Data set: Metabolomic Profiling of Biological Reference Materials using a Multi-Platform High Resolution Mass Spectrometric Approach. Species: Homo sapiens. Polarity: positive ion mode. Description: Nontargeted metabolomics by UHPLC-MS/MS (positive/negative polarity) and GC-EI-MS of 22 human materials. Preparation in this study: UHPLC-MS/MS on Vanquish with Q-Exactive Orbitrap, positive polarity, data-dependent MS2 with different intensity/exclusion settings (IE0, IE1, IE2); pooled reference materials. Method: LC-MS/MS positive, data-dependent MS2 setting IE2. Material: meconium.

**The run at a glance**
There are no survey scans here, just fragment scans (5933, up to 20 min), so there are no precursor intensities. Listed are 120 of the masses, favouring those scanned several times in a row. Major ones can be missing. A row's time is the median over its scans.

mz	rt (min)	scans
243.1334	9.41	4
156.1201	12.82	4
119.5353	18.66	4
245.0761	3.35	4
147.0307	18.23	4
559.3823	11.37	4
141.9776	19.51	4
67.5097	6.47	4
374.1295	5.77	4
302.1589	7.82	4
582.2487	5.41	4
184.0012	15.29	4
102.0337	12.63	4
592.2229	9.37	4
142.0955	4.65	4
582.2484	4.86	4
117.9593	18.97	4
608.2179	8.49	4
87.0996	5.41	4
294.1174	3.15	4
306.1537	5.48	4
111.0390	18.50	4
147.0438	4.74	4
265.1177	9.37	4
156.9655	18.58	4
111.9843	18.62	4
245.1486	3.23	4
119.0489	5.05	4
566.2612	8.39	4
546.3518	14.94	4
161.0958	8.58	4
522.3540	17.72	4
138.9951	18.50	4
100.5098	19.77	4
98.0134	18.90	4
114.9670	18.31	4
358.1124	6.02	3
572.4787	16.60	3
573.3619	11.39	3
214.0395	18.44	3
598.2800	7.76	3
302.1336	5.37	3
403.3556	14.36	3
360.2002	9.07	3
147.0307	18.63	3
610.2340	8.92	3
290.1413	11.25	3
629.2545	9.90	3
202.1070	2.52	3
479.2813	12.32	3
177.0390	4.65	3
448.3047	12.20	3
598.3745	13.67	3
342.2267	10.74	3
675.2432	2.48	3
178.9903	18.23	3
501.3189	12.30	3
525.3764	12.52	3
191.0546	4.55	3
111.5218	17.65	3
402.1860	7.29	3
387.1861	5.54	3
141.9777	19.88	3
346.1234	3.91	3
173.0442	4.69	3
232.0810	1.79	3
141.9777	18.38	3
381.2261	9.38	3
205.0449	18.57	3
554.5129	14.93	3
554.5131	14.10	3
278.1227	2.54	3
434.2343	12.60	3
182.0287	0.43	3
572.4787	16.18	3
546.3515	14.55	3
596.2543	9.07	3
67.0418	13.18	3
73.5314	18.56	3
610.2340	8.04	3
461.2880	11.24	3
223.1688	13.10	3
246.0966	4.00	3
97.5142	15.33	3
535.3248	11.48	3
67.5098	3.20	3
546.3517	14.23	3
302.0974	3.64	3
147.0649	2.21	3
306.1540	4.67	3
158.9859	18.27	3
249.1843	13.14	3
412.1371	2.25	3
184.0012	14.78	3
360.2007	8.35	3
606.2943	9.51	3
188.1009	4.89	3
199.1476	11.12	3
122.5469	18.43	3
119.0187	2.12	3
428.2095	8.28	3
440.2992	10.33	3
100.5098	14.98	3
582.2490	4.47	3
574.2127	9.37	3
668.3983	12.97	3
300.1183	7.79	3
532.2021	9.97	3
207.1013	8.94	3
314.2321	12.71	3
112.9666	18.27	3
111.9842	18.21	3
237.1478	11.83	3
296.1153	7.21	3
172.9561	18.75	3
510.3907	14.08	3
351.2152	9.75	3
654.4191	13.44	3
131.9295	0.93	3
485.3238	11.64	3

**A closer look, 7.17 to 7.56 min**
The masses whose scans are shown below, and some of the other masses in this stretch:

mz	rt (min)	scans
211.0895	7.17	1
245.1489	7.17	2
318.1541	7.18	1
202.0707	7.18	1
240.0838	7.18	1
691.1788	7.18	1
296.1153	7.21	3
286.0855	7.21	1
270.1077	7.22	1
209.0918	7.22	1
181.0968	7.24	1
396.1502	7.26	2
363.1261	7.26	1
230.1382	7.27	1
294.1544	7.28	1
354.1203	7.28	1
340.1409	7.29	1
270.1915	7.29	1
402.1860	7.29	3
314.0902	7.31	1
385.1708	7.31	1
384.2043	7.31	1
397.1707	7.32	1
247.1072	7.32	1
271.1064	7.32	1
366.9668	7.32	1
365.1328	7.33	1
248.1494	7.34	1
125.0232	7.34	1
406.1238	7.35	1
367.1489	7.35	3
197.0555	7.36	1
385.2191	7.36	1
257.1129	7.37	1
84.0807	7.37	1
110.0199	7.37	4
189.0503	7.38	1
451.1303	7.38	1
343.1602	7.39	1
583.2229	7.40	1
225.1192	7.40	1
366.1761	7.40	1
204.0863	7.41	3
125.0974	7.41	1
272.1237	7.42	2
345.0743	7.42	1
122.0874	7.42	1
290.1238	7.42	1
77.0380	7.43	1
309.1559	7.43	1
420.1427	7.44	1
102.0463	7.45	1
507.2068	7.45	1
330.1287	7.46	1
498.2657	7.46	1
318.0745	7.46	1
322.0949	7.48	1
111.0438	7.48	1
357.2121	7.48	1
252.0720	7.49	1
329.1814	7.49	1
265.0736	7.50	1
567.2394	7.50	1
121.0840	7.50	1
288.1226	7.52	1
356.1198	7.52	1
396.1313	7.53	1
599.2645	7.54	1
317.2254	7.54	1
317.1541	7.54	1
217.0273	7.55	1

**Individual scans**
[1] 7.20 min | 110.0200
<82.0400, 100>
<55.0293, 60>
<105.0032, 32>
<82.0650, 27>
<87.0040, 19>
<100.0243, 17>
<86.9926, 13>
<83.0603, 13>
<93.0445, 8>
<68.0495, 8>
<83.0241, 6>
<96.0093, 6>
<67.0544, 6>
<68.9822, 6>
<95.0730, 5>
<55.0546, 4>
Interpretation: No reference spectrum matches. Formula: undetermined.

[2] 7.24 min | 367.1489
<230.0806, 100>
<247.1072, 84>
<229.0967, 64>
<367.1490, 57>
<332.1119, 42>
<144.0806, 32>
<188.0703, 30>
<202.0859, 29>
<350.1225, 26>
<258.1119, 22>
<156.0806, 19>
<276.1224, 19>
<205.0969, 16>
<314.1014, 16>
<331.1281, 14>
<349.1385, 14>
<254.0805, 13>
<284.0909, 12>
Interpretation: Ion formula C17H23N2O7+; adduct and structure open. Estimated probability 1.00.
Peak formulas, by exact mass:
- 144.0806 C10H10N+
- 156.0806 C11H10N+
- 188.0703 C11H10NO2+
- 202.0859 C12H12NO2+
- 205.0969 C11H13N2O2+
- 229.0967 C13H13N2O2+
- 230.0806 C13H12NO3+
- 247.1072 C13H15N2O3+
- 254.0805 C15H12NO3+
- 258.1119 C15H16NO3+
- 276.1224 C15H18NO4+
- 284.0909 C16H14NO4+
- 314.1014 C17H16NO5+
- 331.1281 C17H19N2O5+
- 332.1119 C17H18NO6+
- 349.1385 C17H21N2O6+
- 350.1225 C17H20NO7+
- 367.1490 precursor

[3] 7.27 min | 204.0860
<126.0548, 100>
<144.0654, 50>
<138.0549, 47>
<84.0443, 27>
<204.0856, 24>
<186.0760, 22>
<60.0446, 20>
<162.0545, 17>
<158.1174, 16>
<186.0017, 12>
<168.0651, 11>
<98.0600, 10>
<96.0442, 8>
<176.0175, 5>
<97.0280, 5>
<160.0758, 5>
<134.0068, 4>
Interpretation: Ion formula C8H14NO5+; adduct and structure open. Estimated probability 1.00. Class: Organooxygen compounds.
Peak formulas, by exact mass:
- 60.0446 C2H6NO+
- 84.0443 C4H6NO+
- 96.0442 C5H6NO+
- 97.0280 C5H5O2+
- 98.0600 C5H8NO+
- 126.0548 C6H8NO2+
- 138.0549 C7H8NO2+
- 144.0654 C6H10NO3+
- 168.0651 C8H10NO3+
- 186.0760 C8H12NO4+
- 204.0856 precursor

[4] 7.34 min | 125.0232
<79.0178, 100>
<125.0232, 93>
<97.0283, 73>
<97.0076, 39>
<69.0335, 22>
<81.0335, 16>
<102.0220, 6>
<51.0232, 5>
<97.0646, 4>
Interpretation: Likely formula C6H4O3 ([M+H]+, ion C6H5O3+). Estimated probability 0.72.
Peak formulas, by exact mass:
- 51.0232 C4H3+
- 69.0335 C4H5O+
- 79.0178 C5H3O+
- 81.0335 C5H5O+
- 97.0283 C5H5O2+
- 125.0232 precursor
Structure candidates for C6H4O3 [M+H]+, most likely first:
- 2,5-Furandicarboxaldehyde, O=Cc1ccc(C=O)o1 6%
- 6-oxopyran-3-carbaldehyde, O=Cc1ccc(=O)oc1 4%
- 2-(5-oxofuran-2-ylidene)acetaldehyde, O=CC=C1C=CC(=O)O1 4%
- 7,8-dioxabicyclo[4.2.0]octa-1,3,5-trien-2-ol, Oc1cccc2ooc12 3%
- none of these 83%

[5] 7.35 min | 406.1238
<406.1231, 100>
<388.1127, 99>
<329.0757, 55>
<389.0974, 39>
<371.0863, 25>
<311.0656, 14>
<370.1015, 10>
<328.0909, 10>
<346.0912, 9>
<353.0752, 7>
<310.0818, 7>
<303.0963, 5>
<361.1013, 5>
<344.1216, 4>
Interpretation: Ion C18H20N3O8+; neutral C18H19N3O8, RDBE 11; structure open.
Peak formulas, by exact mass:
- 303.0963 C15H15N2O5+
- 310.0818 C16H12N3O4+
- 311.0656 C16H11N2O5+
- 328.0909 C13H16N2O8+•
- 329.0757 C16H13N2O6+
- 346.0912 C17H16NO7+
- 353.0752 C18H13N2O6+
- 361.1013 C17H17N2O7+
- 370.1015 C18H16N3O6+
- 371.0863 C18H15N2O7+
- 388.1127 C18H18N3O7+
- 389.0974 C18H17N2O8+
- 406.1231 precursor

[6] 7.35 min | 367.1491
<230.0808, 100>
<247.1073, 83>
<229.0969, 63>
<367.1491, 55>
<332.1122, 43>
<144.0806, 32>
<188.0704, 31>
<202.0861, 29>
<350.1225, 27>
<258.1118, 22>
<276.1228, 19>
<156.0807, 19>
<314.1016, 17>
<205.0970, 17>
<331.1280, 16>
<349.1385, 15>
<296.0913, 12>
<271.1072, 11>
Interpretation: Ion formula C17H23N2O7+; adduct and structure open. Estimated probability 1.00.
Peak formulas, by exact mass:
- 144.0806 C10H10N+
- 156.0807 C11H10N+
- 188.0704 C11H10NO2+
- 202.0861 C12H12NO2+
- 205.0970 C11H13N2O2+
- 229.0969 C13H13N2O2+
- 230.0808 C13H12NO3+
- 247.1073 C13H15N2O3+
- 258.1118 C15H16NO3+
- 271.1072 C15H15N2O3+
- 276.1228 C15H18NO4+
- 296.0913 C17H14NO4+
- 314.1016 C17H16NO5+
- 331.1280 C17H19N2O5+
- 332.1122 C17H18NO6+
- 349.1385 C17H21N2O6+
- 350.1225 C17H20NO7+
- 367.1491 precursor

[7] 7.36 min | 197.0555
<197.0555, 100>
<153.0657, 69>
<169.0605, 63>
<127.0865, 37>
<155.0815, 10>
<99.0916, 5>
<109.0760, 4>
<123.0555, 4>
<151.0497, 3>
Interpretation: Likely formula C8H8N2O4 ([M+H]+, ion C8H9N2O4+). Estimated probability 0.90.
Peak formulas, by exact mass:
- 109.0760 C6H9N2+
- 123.0555 C6H7N2O+
- 151.0497 C7H7N2O2+
- 153.0657 C7H9N2O2+
- 169.0605 C7H9N2O3+
- 197.0555 precursor

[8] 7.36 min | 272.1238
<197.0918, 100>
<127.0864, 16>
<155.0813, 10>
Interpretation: Likely formula C11H17N3O5 ([M+H]+, ion C11H18N3O5+). Estimated probability 0.96. Class: Carboxylic acids and derivatives.
Peak formulas, by exact mass:
- 127.0864 C6H11N2O+
- 155.0813 C7H11N2O2+
- 197.0918 C9H13N2O3+

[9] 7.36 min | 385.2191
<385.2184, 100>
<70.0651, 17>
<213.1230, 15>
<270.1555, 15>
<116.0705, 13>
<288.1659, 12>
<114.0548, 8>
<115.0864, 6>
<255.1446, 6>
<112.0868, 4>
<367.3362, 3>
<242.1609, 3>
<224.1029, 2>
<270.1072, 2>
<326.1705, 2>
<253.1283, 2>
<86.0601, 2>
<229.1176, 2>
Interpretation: Likely formula C16H28N6O5 ([M+H]+, ion C16H29N6O5+). Estimated probability 0.99.
Peak formulas, by exact mass:
- 70.0651 C4H8N+
- 86.0601 C4H8NO+
- 112.0868 C5H10N3+
- 114.0548 C5H8NO2+
- 115.0864 C5H11N2O+
- 116.0705 C5H10NO2+
- 213.1230 C10H17N2O3+
- 224.1029 C10H14N3O3+
- 229.1176 C10H17N2O4+
- 242.1609 C10H20N5O2+
- 253.1283 C11H17N4O3+
- 255.1446 C11H19N4O3+
- 270.1072 C11H16N3O5+
- 270.1555 C11H20N5O3+
- 288.1659 C11H22N5O4+
- 326.1705 C15H24N3O5+
- 385.2184 precursor

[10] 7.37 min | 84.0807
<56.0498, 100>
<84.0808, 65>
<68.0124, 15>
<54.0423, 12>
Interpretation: Likely formula C5H9N ([M+H]+, ion C5H10N+). Estimated probability 0.90.
Peak formulas, by exact mass:
- 56.0498 C3H6N+
- 84.0808 precursor
Structure candidates for C5H9N [M+H]+, most likely first:
- 1-methyl-1-azaspiro[2.2]pentane, CN1CC12CC2 7%
- 2-Methylbutyronitrile, CCC(C)C#N 5%
- N-ethylcyclopropen-1-amine, CCNC1=CC1 4%
- none of these 84%

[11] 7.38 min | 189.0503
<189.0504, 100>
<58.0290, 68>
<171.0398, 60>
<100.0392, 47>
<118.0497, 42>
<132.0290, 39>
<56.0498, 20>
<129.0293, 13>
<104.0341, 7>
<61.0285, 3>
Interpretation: Ion formula C6H9N2O5+; adduct and structure open. Estimated probability 1.00.
Peak formulas, by exact mass:
- 56.0498 C3H6N+
- 58.0290 C2H4NO+
- 61.0285 C2H5O2+
- 100.0392 C4H6NO2+
- 104.0341 C3H6NO3+
- 118.0497 C4H8NO3+
- 129.0293 C4H5N2O3+
- 132.0290 C4H6NO4+
- 171.0398 C6H7N2O4+
- 189.0504 precursor

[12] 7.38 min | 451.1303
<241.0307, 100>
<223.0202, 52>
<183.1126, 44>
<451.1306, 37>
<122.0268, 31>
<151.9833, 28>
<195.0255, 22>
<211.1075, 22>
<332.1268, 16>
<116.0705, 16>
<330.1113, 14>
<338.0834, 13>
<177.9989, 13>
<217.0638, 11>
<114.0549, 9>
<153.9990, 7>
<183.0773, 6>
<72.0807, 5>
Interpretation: Likely formula C16H26N4O7S2 ([M+H]+, ion C16H27N4O7S2+). Estimated probability 0.95.
Peak formulas, by exact mass:
- 72.0807 C4H10N+
- 114.0549 C5H8NO2+
- 116.0705 C5H10NO2+
- 122.0268 C3H8NO2S+
- 183.1126 C9H15N2O2+
- 211.1075 C10H15N2O3+
- 330.1113 C13H20N3O5S+
- 332.1268 C13H22N3O5S+
- 338.0834 C11H20N3O5S2+
- 451.1306 precursor
Structure candidates for C16H26N4O7S2 [M+H]+, most likely first:
- CC(C)C(NC(=O)C1CCC(=O)N1)C(=O)NC(CSSCC(N)C(=O)O)C(=O)O (in silico) 17%
- none of these 83%

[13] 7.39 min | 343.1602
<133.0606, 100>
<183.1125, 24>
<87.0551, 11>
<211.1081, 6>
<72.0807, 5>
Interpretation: Likely formula C14H22N4O6 ([M+H]+, ion C14H23N4O6+). Estimated probability 0.86.
Peak formulas, by exact mass:
- 72.0807 C4H10N+
- 87.0551 C3H7N2O+
- 133.0606 C4H9N2O3+
- 183.1125 C9H15N2O2+
- 211.1081 C10H15N2O3+

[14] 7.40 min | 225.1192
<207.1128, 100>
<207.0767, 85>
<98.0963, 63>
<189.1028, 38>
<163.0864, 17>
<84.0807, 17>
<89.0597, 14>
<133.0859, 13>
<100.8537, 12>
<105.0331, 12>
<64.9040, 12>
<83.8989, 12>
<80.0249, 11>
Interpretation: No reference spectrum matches. Formula: undetermined. Low-mass fragments fit 133.0859 C6H13O3+, 98.0963 C6H12N+, 89.0597 C4H9O2+, 84.0807 C5H10N+. Possible markers: 84.0807 (lysine or pipecolate immonium).

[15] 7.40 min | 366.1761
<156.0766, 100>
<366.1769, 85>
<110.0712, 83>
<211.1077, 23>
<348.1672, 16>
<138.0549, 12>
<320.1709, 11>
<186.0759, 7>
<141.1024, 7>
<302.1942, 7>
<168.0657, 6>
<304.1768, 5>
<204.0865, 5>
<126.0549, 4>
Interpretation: Likely formula C16H23N5O5 ([M+H]+, ion C16H24N5O5+). Estimated probability 0.93. Class: Carboxylic acids and derivatives.
Peak formulas, by exact mass:
- 110.0712 C5H8N3+
- 126.0549 C6H8NO2+
- 138.0549 C7H8NO2+
- 141.1024 C7H13N2O+
- 156.0766 C6H10N3O2+
- 168.0657 C8H10NO3+
- 186.0759 C8H12NO4+
- 204.0865 C8H14NO5+
- 211.1077 C10H15N2O3+
- 304.1768 C15H22N5O2+
- 320.1709 C15H22N5O3+
- 348.1672 C16H22N5O4+
- 366.1769 precursor

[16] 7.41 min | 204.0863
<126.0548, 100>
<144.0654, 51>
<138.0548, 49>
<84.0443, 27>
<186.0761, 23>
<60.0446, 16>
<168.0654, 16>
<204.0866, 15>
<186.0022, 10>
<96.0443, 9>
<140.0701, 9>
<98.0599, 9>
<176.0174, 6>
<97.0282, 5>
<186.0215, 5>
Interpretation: Ion formula C8H14NO5+; adduct and structure open. Estimated probability 1.00. Class: Organooxygen compounds. May be an in-source fragment.
Peak formulas, by exact mass:
- 60.0446 C2H6NO+
- 84.0443 C4H6NO+
- 96.0443 C5H6NO+
- 97.0282 C5H5O2+
- 98.0599 C5H8NO+
- 126.0548 C6H8NO2+
- 138.0548 C7H8NO2+
- 140.0701 C7H10NO2+
- 144.0654 C6H10NO3+
- 168.0654 C8H10NO3+
- 186.0761 C8H12NO4+
- 204.0866 precursor

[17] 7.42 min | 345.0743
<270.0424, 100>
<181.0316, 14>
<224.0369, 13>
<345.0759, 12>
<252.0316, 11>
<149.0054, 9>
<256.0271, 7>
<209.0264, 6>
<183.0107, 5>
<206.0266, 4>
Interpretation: Likely formula C13H16N2O7S ([M+H]+, ion C13H17N2O7S+). Estimated probability 0.82.
Peak formulas, by exact mass:
- 149.0054 C8H5OS+
- 181.0316 C9H9O2S+
- 183.0107 C8H7O3S+
- 206.0266 C10H8NO2S+
- 209.0264 C10H9O3S+
- 224.0369 C10H10NO3S+
- 252.0316 C11H10NO4S+
- 256.0271 C10H10NO5S+
- 270.0424 C11H12NO5S+
- 345.0759 precursor

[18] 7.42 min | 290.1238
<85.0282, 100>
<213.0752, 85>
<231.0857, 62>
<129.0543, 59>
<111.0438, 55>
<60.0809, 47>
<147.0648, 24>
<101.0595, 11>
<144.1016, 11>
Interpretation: Tentative composition C12H20NO7+. A better scan would help confirm this. Estimated probability 0.59.
Peak formulas, by exact mass:
- 60.0809 C3H10N+
- 85.0282 C4H5O2+
- 101.0595 C5H9O2+
- 111.0438 C6H7O2+
- 129.0543 C6H9O3+
- 144.1016 C7H14NO2+
- 147.0648 C6H11O4+
- 213.0752 C10H13O5+
- 231.0857 C10H15O6+

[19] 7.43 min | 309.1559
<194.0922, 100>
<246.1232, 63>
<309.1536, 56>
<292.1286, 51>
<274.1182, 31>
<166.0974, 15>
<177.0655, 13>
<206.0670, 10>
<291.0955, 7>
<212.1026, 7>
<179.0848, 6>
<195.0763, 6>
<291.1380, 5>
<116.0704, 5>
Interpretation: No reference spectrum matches. Ranked ion formulas (unconfirmed): C14H21N4O4+ 0.73. If right, neutral C14H20N4O4, [M+H]+. If C14H21N4O4+: fragment formulas: 292.1286 C14H18N3O4+, 274.1182 C14H16N3O3+, 246.1232 C13H16N3O2+, 212.1026 C9H14N3O3+, 195.0763 C9H11N2O3+, 194.0922 C9H12N3O2+, 177.0655 C9H9N2O2+, 166.0974 C8H12N3O+, 116.0704 C5H10NO2+. Losses from the precursor: NH3 to 292.1286, H2O + NH3 to 274.1182.

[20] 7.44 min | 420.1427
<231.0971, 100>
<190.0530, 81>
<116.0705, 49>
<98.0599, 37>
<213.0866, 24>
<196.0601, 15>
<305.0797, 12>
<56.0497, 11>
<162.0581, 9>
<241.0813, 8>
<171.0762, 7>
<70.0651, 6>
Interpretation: Likely formula C16H25N3O8S ([M+H]+, ion C16H26N3O8S+). Estimated probability 0.99. Class: Polypeptides.
Peak formulas, by exact mass:
- 56.0497 C3H6N+
- 70.0651 C4H8N+
- 98.0599 C5H8NO+
- 116.0705 C5H10NO2+
- 162.0581 C6H12NO2S+
- 171.0762 C7H11N2O3+
- 190.0530 C7H12NO3S+
- 196.0601 C9H10NO4+
- 213.0866 C9H13N2O4+
- 231.0971 C9H15N2O5+
- 241.0813 C10H13N2O5+
- 305.0797 C11H17N2O6S+
Structure candidates for C16H25N3O8S [M+H]+, most likely first:
- CC(=O)NC(CCS(C)=O)C(=O)NC(CC(=O)O)C(=O)N1CCCC1C(=O)O (in silico) 19%
- none of these 81%

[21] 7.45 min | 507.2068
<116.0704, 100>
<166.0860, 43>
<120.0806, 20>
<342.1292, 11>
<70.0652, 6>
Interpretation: Likely formula C23H30N4O9 ([M+H]+, ion C23H31N4O9+). Estimated probability 0.98.
Peak formulas, by exact mass:
- 70.0652 C4H8N+
- 116.0704 C5H10NO2+
- 120.0806 C8H10N+
- 166.0860 C9H12NO2+
- 342.1292 C14H20N3O7+
Structure candidates for C23H30N4O9 [M+H]+, most likely first:
- NC(CCC(=O)O)C(=O)NC(CC(=O)O)C(=O)NC(Cc1ccccc1)C(=O)N1CCCC1C(=O)O (in silico) 20%
- none of these 80%

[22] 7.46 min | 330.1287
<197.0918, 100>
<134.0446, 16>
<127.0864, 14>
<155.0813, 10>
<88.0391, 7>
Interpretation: Likely formula C13H19N3O7 ([M+H]+, ion C13H20N3O7+). Estimated probability 0.94.
Peak formulas, by exact mass:
- 88.0391 C3H6NO2+
- 127.0864 C6H11N2O+
- 134.0446 C4H8NO4+
- 155.0813 C7H11N2O2+
- 197.0918 C9H13N2O3+
Structure candidates for C13H19N3O7 [M+H]+, most likely first:
- CC(C)C1N=C(O)C(CC(=O)NC(CC(=O)O)C(=O)O)N=C1O (in silico) 10%
- none of these 90%

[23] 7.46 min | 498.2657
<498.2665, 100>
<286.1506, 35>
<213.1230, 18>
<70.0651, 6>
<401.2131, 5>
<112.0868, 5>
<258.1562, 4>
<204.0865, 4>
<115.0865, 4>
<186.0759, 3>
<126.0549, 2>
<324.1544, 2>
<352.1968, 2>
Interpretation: Likely formula C21H35N7O7 ([M+H]+, ion C21H36N7O7+). Estimated probability 1.00. Class: Polypeptides.
Peak formulas, by exact mass:
- 70.0651 C4H8N+
- 112.0868 C5H10N3+
- 115.0865 C5H11N2O+
- 126.0549 C6H8NO2+
- 186.0759 C8H12NO4+
- 204.0865 C8H14NO5+
- 213.1230 C10H17N2O3+
- 258.1562 C10H20N5O3+
- 286.1506 C11H20N5O4+
- 324.1544 C15H22N3O5+
- 352.1968 C16H26N5O4+
- 401.2131 C16H29N6O6+
- 498.2665 precursor

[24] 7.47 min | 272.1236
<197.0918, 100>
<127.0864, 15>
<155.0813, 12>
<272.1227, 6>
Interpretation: Likely formula C11H17N3O5 ([M+H]+, ion C11H18N3O5+). Estimated probability 0.96. Class: Carboxylic acids and derivatives.
Peak formulas, by exact mass:
- 127.0864 C6H11N2O+
- 155.0813 C7H11N2O2+
- 197.0918 C9H13N2O3+
- 272.1227 precursor

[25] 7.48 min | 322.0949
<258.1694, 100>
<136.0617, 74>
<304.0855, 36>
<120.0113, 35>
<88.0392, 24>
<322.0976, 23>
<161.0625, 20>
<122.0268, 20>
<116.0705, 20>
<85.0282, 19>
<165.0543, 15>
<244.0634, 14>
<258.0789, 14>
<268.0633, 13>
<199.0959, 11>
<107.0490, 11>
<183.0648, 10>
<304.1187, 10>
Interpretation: Likely formula C12H19NO7S ([M+H]+, ion C12H20NO7S+). Estimated probability 0.81.
Peak formulas, by exact mass:
- 85.0282 C4H5O2+
- 88.0392 C3H6NO2+
- 107.0490 C7H7O+
- 116.0705 C5H10NO2+
- 120.0113 C3H6NO2S+
- 122.0268 C3H8NO2S+
- 161.0625 C7H13O2S+
- 165.0543 C9H9O3+
- 183.0648 C9H11O4+
- 199.0959 C10H15O4+
- 244.0634 C10H14NO4S+
- 258.0789 C11H16NO4S+
- 268.0633 C12H14NO4S+
- 304.0855 C12H18NO6S+
- 322.0976 precursor

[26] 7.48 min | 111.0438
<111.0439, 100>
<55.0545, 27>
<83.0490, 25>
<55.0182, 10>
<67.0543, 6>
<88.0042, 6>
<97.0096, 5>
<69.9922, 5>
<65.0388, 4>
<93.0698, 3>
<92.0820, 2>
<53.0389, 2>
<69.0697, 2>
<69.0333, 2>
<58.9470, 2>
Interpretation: Ion formula C6H7O2+; adduct and structure open. Estimated probability 1.00.
Peak formulas, by exact mass:
- 53.0389 C4H5+
- 55.0182 C3H3O+
- 55.0545 C4H7+
- 65.0388 C5H5+
- 67.0543 C5H7+
- 69.0333 C4H5O+
- 83.0490 C5H7O+
- 111.0439 precursor

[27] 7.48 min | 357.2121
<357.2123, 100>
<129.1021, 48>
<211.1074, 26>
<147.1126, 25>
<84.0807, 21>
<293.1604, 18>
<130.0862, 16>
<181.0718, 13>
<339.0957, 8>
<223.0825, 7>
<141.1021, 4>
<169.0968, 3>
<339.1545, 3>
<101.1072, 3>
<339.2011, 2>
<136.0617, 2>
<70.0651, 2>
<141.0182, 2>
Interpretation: Likely formula C16H28N4O5 ([M+H]+, ion C16H29N4O5+). Estimated probability 0.78.
Peak formulas, by exact mass:
- 70.0651 C4H8N+
- 84.0807 C5H10N+
- 101.1072 C5H13N2+
- 129.1021 C6H13N2O+
- 130.0862 C6H12NO2+
- 141.0182 C6H5O4+
- 141.1021 C7H13N2O+
- 147.1126 C6H15N2O2+
- 169.0968 C8H13N2O2+
- 181.0718 C7H9N4O2+
- 211.1074 C10H15N2O3+
- 293.1604 C14H21N4O3+
- 339.2011 C16H27N4O4+
- 357.2123 precursor

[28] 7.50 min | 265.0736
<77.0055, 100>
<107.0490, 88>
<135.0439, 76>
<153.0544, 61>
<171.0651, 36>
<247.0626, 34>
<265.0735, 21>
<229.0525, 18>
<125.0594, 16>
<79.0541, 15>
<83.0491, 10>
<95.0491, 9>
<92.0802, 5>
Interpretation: Tentative composition C10H17O6S+. Estimated probability 0.65.
Peak formulas, by exact mass:
- 77.0055 C2H5OS+
- 79.0541 C6H7+
- 83.0491 C5H7O+
- 95.0491 C6H7O+
- 107.0490 C7H7O+
- 125.0594 C7H9O2+
- 135.0439 C8H7O2+
- 153.0544 C8H9O3+
- 171.0651 C8H11O4+
- 229.0525 C10H13O4S+
- 247.0626 C10H15O5S+
- 265.0735 precursor

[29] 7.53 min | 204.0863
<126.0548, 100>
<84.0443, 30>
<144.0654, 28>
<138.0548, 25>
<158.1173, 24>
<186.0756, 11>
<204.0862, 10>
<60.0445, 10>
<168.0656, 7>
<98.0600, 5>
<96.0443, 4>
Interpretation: [M+H-H2O]+ of N-acetylglucosamine (C8H15NO6); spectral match. CC(O)=NC1C(O)OC(CO)C(O)C1O Alternative with the same formula: N-Acetyl-D-Mannosamine (CC(=O)NC(C=O)C(O)C(O)C(O)CO).
Peak formulas, by exact mass:
- 60.0445 C2H6NO+
- 84.0443 C4H6NO+
- 96.0443 C5H6NO+
- 98.0600 C5H8NO+
- 126.0548 C6H8NO2+
- 138.0548 C7H8NO2+
- 144.0654 C6H10NO3+
- 168.0656 C8H10NO3+
- 186.0756 C8H12NO4+
- 204.0862 precursor

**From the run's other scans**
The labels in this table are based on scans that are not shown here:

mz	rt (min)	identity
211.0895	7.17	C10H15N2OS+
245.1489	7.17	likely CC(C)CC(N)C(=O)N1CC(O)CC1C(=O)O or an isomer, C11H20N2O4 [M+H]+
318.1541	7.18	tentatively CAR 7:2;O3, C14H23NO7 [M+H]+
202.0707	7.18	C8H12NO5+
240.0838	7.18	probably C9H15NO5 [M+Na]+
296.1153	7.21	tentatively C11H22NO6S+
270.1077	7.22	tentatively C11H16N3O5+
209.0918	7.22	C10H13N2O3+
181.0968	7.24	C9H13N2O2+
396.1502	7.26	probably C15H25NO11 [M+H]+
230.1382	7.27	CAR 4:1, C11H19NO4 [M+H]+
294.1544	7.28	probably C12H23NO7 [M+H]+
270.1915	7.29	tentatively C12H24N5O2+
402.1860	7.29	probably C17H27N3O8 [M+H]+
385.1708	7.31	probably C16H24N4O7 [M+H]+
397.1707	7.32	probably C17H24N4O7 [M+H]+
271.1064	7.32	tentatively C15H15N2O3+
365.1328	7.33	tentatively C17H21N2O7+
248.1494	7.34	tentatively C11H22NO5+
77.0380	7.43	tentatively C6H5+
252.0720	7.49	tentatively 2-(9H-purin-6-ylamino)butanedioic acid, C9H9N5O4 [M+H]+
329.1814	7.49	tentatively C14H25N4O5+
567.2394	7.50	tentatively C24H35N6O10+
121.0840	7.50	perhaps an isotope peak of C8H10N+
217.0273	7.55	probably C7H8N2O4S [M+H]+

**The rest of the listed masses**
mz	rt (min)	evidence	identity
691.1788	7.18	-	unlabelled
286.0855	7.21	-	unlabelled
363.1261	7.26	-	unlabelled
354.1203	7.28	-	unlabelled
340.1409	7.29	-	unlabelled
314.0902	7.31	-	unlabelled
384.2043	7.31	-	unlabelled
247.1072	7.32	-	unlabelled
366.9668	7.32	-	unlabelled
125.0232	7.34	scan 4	probably C6H4O3 [M+H]+
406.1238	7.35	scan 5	C18H20N3O8+
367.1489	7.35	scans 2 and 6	C17H23N2O7+
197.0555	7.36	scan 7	probably C8H8N2O4 [M+H]+
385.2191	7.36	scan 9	probably C16H28N6O5 [M+H]+
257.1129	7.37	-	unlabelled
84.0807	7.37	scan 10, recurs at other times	probably C5H9N [M+H]+ (perhaps background, or a peak's tail)
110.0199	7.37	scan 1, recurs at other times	unlabelled (perhaps background, or a peak's tail)
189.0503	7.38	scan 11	C6H9N2O5+
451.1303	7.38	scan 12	probably C16H26N4O7S2 [M+H]+
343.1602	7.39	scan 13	probably C14H22N4O6 [M+H]+
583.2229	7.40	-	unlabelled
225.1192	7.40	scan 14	unlabelled
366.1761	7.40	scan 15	probably C16H23N5O5 [M+H]+
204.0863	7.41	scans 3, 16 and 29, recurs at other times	putatively N-acetylglucosamine or an isomer, C8H15NO6 [M+H-H2O]+ (perhaps background, or a peak's tail)
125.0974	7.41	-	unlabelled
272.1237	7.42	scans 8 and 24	probably C11H17N3O5 [M+H]+
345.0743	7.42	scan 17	probably C13H16N2O7S [M+H]+
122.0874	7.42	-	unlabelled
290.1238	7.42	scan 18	tentatively C12H20NO7+
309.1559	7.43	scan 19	unlabelled
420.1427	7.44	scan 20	probably C16H25N3O8S [M+H]+
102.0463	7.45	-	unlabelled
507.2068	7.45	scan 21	probably C23H30N4O9 [M+H]+
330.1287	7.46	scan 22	probably C13H19N3O7 [M+H]+
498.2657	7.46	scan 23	probably C21H35N7O7 [M+H]+
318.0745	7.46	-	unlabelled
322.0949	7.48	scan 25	probably C12H19NO7S [M+H]+
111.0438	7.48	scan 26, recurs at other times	C6H7O2+ (perhaps background, or a peak's tail)
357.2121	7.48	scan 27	probably C16H28N4O5 [M+H]+
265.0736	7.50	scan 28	tentatively C10H17O6S+
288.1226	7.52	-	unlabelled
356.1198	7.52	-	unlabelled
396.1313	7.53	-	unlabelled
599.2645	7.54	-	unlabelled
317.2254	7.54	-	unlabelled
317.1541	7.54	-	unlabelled